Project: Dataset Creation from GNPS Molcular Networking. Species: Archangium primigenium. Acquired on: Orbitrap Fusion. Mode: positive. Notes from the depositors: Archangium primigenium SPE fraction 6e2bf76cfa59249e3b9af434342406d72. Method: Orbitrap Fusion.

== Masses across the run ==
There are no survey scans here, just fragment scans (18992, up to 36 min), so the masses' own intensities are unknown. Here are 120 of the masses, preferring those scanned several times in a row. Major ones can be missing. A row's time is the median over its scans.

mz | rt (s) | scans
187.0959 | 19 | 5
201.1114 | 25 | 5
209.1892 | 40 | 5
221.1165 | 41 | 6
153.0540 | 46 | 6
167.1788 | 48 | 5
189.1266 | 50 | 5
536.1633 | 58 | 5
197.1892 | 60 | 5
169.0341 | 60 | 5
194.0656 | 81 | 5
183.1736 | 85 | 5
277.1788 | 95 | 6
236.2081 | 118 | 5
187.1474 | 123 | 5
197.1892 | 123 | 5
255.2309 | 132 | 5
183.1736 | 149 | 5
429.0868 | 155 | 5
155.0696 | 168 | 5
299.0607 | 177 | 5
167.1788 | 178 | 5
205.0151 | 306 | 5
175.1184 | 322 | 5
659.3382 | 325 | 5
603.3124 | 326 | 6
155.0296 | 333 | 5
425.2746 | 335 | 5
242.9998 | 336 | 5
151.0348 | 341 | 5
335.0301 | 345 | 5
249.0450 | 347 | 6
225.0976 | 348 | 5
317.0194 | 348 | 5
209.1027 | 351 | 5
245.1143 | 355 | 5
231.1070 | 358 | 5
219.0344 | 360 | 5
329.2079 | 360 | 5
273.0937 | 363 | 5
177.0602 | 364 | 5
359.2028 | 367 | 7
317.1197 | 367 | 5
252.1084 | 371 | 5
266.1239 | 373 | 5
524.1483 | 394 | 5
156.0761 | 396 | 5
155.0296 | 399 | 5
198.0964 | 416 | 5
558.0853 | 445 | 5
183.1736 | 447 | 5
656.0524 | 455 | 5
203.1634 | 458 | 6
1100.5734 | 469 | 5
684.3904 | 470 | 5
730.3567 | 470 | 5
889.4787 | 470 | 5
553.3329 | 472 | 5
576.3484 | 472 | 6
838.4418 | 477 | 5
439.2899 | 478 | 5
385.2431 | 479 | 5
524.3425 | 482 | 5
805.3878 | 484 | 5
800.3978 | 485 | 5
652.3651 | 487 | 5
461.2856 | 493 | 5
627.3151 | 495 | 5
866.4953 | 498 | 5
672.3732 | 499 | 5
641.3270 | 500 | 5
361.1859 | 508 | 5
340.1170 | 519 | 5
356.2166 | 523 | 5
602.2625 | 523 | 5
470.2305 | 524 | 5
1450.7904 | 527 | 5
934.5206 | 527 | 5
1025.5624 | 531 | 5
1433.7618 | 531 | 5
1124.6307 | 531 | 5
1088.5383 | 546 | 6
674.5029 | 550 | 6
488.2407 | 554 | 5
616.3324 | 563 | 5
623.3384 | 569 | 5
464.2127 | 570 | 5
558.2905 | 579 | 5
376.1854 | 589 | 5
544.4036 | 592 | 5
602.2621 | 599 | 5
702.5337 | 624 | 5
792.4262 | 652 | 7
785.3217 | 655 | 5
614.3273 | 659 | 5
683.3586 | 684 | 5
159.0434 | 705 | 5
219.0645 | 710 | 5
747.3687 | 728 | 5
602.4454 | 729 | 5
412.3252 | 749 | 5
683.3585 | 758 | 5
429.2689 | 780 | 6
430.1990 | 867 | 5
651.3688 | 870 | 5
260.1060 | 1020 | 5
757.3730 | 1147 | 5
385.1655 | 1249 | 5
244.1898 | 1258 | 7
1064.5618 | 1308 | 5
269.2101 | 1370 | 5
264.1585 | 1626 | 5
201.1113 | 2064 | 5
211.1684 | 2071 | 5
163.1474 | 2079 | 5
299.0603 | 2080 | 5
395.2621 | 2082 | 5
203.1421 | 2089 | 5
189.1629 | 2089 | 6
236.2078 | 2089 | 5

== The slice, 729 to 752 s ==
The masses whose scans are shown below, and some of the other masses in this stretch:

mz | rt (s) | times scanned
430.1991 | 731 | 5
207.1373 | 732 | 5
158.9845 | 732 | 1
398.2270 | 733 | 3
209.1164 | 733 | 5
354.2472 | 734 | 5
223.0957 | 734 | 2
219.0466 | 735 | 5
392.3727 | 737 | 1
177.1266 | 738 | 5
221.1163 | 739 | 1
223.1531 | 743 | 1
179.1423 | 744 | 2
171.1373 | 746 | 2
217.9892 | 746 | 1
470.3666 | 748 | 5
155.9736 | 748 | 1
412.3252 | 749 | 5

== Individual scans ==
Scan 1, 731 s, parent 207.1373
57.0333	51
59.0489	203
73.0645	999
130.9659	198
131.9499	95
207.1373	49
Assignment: Tentative composition C13H19O2+.
Peak formulas, by exact mass:
57.0333 C3H5O+ (C10H14O lost)
59.0489 C3H7O+ (C10H12O lost)
73.0645 C4H9O+ (C9H10O lost)
207.1373 C13H19O2+ precursor

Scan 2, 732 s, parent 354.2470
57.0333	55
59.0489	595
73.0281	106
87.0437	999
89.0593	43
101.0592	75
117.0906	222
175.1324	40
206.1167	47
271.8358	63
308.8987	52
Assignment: C16H36NO7+; most likely C16H32O7 as [M+NH4]+. No structure assigned.
Peak formulas, by exact mass:
57.0333 C3H5O+
59.0489 C3H7O+
73.0281 C3H5O2+
87.0437 C4H7O2+
89.0593 C4H9O2+
101.0592 C5H9O2+
117.0906 C6H13O2+
175.1324 C9H19O3+ (C7H17NO4 lost)

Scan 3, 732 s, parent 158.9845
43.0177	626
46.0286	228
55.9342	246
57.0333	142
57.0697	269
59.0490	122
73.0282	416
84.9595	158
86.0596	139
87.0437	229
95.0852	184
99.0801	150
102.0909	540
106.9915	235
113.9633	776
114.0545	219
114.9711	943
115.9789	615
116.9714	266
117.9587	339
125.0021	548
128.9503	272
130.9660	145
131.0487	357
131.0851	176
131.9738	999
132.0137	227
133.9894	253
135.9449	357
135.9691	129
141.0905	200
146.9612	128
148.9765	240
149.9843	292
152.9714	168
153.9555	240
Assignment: Probably not a sample metabolite as such: iron adduct ion, FeC3H7N2O2+.

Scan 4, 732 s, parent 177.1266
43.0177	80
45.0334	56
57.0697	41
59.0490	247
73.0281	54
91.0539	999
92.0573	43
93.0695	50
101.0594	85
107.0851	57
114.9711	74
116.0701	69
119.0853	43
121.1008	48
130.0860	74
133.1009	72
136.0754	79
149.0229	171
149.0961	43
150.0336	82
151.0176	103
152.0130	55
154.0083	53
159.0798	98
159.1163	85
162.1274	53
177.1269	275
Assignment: C12H17O+; most likely C12H16O as [M+H]+. No structure assigned.
Peak formulas, by exact mass:
43.0177 C2H3O+ (C10H14 lost)
45.0334 C2H5O+ (C10H12 lost)
57.0697 C4H9+ (C8H8O lost)
59.0490 C3H7O+ (C9H10 lost)
91.0539 C7H7+ (C5H10O lost)
93.0695 C7H9+ (C5H8O lost)
107.0851 C8H11+ (C4H6O lost)
119.0853 C9H11+ (C3H6O lost)
121.1008 C9H13+ (C3H4O lost)
133.1009 C10H13+ (C2H4O lost)
149.0961 C10H13O+ (C2H4 lost)
159.1163 C12H15+ (H2O lost)
177.1269 C12H17O+ precursor

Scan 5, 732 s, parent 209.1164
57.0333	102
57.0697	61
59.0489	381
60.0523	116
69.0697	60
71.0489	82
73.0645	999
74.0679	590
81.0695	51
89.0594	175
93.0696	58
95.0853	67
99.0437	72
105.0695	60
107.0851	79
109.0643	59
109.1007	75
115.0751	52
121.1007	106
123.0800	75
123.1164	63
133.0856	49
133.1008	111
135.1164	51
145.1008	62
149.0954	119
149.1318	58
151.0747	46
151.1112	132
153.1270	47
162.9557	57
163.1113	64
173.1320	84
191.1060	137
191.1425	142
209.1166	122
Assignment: C12H17O3+; most likely C12H16O3 as [M+H]+. No structure assigned.
Peak formulas, by exact mass:
57.0333 C3H5O+ (C9H12O2 lost)
57.0697 C4H9+ (C8H8O3 lost)
59.0489 C3H7O+ (C9H10O2 lost)
69.0697 C5H9+ (C7H8O3 lost)
71.0489 C4H7O+ (C8H10O2 lost)
73.0645 C4H9O+ (C8H8O2 lost)
81.0695 C6H9+ (C6H8O3 lost)
93.0696 C7H9+ (C5H8O3 lost)
95.0853 C7H11+ (C5H6O3 lost)
99.0437 C5H7O2+ (C7H10O lost)
105.0695 C8H9+ (C4H8O3 lost)
107.0851 C8H11+ (C4H6O3 lost)
109.0643 C7H9O+ (C5H8O2 lost)
109.1007 C8H13+ (C4H4O3 lost)
115.0751 C6H11O2+ (C6H6O lost)
121.1007 C9H13+ (C3H4O3 lost)
123.0800 C8H11O+ (C4H6O2 lost)
123.1164 C9H15+ (C3H2O3 lost)
133.1008 C10H13+ (C2H4O3 lost)
135.1164 C10H15+ (C2H2O3 lost)
145.1008 C11H13+ (CH2O2 + H2O lost)
149.0954 C10H13O+ (C2H4O2 lost)
151.0747 C9H11O2+ (C3H6O lost)
151.1112 C10H15O+ (C2H2O2 lost)
153.1270 C10H17O+ (C2O2 lost)
163.1113 C11H15O+ (CH2O2 lost)
191.1060 C12H15O2+ (H2O lost)
209.1166 C12H17O3+ precursor

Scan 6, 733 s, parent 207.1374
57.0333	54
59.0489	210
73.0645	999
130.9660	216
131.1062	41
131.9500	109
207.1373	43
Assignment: Tentative composition C13H19O2+.
Peak formulas, by exact mass:
57.0333 C3H5O+ (C10H14O lost)
59.0489 C3H7O+ (C10H12O lost)
73.0645 C4H9O+ (C9H10O lost)
131.1062 C7H15O2+ (C6H4 lost)
207.1373 C13H19O2+ precursor

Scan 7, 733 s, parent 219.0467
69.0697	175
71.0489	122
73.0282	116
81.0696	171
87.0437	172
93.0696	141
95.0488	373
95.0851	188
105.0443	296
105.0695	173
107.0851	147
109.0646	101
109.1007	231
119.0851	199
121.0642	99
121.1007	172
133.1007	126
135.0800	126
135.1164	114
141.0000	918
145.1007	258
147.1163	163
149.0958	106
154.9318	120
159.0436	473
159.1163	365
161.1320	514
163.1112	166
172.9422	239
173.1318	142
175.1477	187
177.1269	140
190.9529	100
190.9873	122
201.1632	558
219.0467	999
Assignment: Diphenylsulfone, O=S(=O)(c1ccccc1)c1ccccc1; C12H10O2S, [M+H]+. No standard was run.

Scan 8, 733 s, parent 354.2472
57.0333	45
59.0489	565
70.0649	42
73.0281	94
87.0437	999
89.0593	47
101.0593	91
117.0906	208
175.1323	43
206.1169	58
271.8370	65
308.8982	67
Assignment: C16H36NO7+; most likely C16H32O7 as [M+NH4]+. No structure assigned.
Peak formulas, by exact mass:
57.0333 C3H5O+
59.0489 C3H7O+
73.0281 C3H5O2+
87.0437 C4H7O2+
89.0593 C4H9O2+
101.0593 C5H9O2+
117.0906 C6H13O2+
175.1323 C9H19O3+ (C7H17NO4 lost)

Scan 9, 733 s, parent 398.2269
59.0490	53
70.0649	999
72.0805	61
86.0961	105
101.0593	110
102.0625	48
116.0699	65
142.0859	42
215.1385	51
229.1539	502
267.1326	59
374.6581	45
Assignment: C19H32N3O6+; most likely C19H31N3O6 as [M+H]+. No structure assigned.
Peak formulas, by exact mass:
59.0490 C3H7O+
70.0649 C4H8N+
72.0805 C4H10N+
86.0961 C5H12N+
101.0593 C5H9O2+
116.0699 C5H10NO2+
142.0859 C7H12NO2+
215.1385 C10H19N2O3+ (C9H13NO3 lost)
229.1539 C11H21N2O3+ (C8H11NO3 lost)
267.1326 C13H19N2O4+ (C6H13NO2 lost)

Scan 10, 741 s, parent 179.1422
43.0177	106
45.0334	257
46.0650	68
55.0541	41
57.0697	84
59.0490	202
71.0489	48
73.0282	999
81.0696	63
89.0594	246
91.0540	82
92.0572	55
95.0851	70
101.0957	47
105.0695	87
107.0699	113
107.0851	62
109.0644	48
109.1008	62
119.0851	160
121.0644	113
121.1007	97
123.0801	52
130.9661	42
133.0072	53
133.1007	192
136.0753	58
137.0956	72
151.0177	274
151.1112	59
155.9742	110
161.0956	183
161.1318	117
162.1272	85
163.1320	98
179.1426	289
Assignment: C12H19O+; most likely C12H18O as [M+H]+. No structure assigned.

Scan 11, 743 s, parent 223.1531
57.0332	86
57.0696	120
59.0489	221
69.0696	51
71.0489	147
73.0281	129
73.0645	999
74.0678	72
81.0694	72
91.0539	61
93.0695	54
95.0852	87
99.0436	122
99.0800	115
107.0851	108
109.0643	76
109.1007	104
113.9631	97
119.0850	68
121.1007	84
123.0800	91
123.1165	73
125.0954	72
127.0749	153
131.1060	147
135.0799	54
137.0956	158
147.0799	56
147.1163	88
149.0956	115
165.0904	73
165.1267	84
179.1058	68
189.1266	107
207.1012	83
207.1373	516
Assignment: C10H23O5+; most likely C10H22O5 as [M+H]+. No structure assigned.
Peak formulas, by exact mass:
57.0332 C3H5O+
57.0696 C4H9+ (C6H14O5 lost)
59.0489 C3H7O+ (C7H16O4 lost)
69.0696 C5H9+
71.0489 C4H7O+
73.0281 C3H5O2+
73.0645 C4H9O+ (C6H14O4 lost)
81.0694 C6H9+
91.0539 C7H7+
93.0695 C7H9+
95.0852 C7H11+
99.0436 C5H7O2+
99.0800 C6H11O+
107.0851 C8H11+
109.0643 C7H9O+
109.1007 C8H13+
119.0850 C9H11+
121.1007 C9H13+
123.0800 C8H11O+
123.1165 C9H15+
125.0954 C8H13O+
127.0749 C7H11O2+
131.1060 C7H15O2+ (C3H8O3 lost)
135.0799 C9H11O+
137.0956 C9H13O+

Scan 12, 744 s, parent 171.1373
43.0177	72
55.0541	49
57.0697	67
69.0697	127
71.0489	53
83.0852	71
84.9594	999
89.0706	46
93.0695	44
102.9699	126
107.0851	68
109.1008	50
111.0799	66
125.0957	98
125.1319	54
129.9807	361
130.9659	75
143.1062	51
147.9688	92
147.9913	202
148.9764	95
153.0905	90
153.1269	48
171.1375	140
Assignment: C10H19O2+; most likely C10H18O2 as [M+H]+. No structure assigned. Much of the strong signal is not assigned to this ion.

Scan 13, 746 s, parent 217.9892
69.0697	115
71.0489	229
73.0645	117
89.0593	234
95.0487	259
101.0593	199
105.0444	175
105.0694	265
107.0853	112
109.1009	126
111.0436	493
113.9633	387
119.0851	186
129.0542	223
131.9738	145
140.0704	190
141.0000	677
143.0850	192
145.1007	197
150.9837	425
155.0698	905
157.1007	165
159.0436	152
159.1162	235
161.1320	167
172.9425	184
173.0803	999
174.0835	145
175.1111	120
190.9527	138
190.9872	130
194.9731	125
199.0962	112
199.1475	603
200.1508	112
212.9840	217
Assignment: Not annotated.

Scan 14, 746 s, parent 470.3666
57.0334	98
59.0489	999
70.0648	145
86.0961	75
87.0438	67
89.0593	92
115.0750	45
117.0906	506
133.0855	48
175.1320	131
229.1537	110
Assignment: C23H52NO8+; most likely C23H48O8 as [M+NH4]+. No structure assigned. Class: Organooxygen compounds.
Peak formulas, by exact mass:
57.0334 C3H5O+
59.0489 C3H7O+
87.0438 C4H7O2+
89.0593 C4H9O2+
115.0750 C6H11O2+
117.0906 C6H13O2+
133.0855 C6H13O3+
175.1320 C9H19O3+
Structure candidates for C23H48O8 [M+NH4]+, most likely first:
CCOCC(C)OCC(C)OCC(C)OCC(C)OCC(C)OCC(C)OCC(C)O: 0.18
CCOC(C)COC(C)COC(C)COC(C)COC(C)COC(C)COC(C)CO: 0.18
other: 0.64

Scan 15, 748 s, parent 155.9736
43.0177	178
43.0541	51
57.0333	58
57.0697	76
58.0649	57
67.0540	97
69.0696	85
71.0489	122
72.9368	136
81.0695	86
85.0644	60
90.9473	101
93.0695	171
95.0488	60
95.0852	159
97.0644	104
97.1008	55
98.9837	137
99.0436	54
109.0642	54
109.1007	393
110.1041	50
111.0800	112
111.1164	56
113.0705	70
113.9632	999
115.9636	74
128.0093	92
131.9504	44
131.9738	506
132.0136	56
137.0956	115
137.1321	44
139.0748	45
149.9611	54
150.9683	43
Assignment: Probably not a sample metabolite as such: iron adduct ion, FeC4H6NO2+.

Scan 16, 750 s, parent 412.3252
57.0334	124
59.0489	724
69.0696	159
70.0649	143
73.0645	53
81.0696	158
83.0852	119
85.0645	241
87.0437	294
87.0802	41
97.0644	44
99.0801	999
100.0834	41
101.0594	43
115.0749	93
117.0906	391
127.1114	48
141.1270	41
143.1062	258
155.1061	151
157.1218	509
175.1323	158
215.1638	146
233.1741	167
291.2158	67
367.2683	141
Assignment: C20H46NO7+; most likely C20H42O7 as [M+NH4]+. No structure assigned.
Peak formulas, by exact mass:
57.0334 C3H5O+
59.0489 C3H7O+
69.0696 C5H9+
73.0645 C4H9O+
81.0696 C6H9+
83.0852 C6H11+
85.0645 C5H9O+
87.0437 C4H7O2+
87.0802 C5H11O+
97.0644 C6H9O+
99.0801 C6H11O+
101.0594 C5H9O2+
115.0749 C6H11O2+
117.0906 C6H13O2+
127.1114 C8H15O+
141.1270 C9H17O+
143.1062 C8H15O2+
155.1061 C9H15O2+
157.1218 C9H17O2+
175.1323 C9H19O3+
215.1638 C12H23O3+
367.2683 C18H39O7+ (C2H7N lost)

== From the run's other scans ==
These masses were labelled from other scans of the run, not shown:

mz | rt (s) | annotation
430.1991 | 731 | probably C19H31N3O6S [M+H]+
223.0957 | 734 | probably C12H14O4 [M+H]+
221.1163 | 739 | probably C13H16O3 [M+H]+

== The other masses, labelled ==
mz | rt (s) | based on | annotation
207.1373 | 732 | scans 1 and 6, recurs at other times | tentatively C13H19O2+ (perhaps background, or a peak's tail)
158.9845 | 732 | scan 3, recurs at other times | probably an iron adduct ion (perhaps background, or a peak's tail)
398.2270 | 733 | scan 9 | probably C19H31N3O6 [M+H]+
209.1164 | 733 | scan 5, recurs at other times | probably C12H16O3 [M+H]+ (perhaps background, or a peak's tail)
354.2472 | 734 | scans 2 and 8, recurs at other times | probably C16H32O7 [M+NH4]+ (perhaps background, or a peak's tail)
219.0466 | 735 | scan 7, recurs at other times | likely Diphenylsulfone, C12H10O2S [M+H]+, usually a lab contaminant (perhaps background, or a peak's tail)
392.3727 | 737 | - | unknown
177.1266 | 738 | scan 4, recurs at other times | probably C12H16O [M+H]+ (perhaps background, or a peak's tail)
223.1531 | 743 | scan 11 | probably C10H22O5 [M+H]+
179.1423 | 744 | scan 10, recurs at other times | probably C12H18O [M+H]+ (perhaps background, or a peak's tail)
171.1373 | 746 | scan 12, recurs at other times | probably C10H18O2 [M+H]+ (the spectrum may be mixed) (perhaps background, or a peak's tail)
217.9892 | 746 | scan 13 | unknown
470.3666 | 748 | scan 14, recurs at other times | probably C23H48O8 [M+NH4]+ (perhaps background, or a peak's tail)
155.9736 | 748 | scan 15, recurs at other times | probably an iron adduct ion (perhaps background, or a peak's tail)
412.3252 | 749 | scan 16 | probably C20H42O7 [M+NH4]+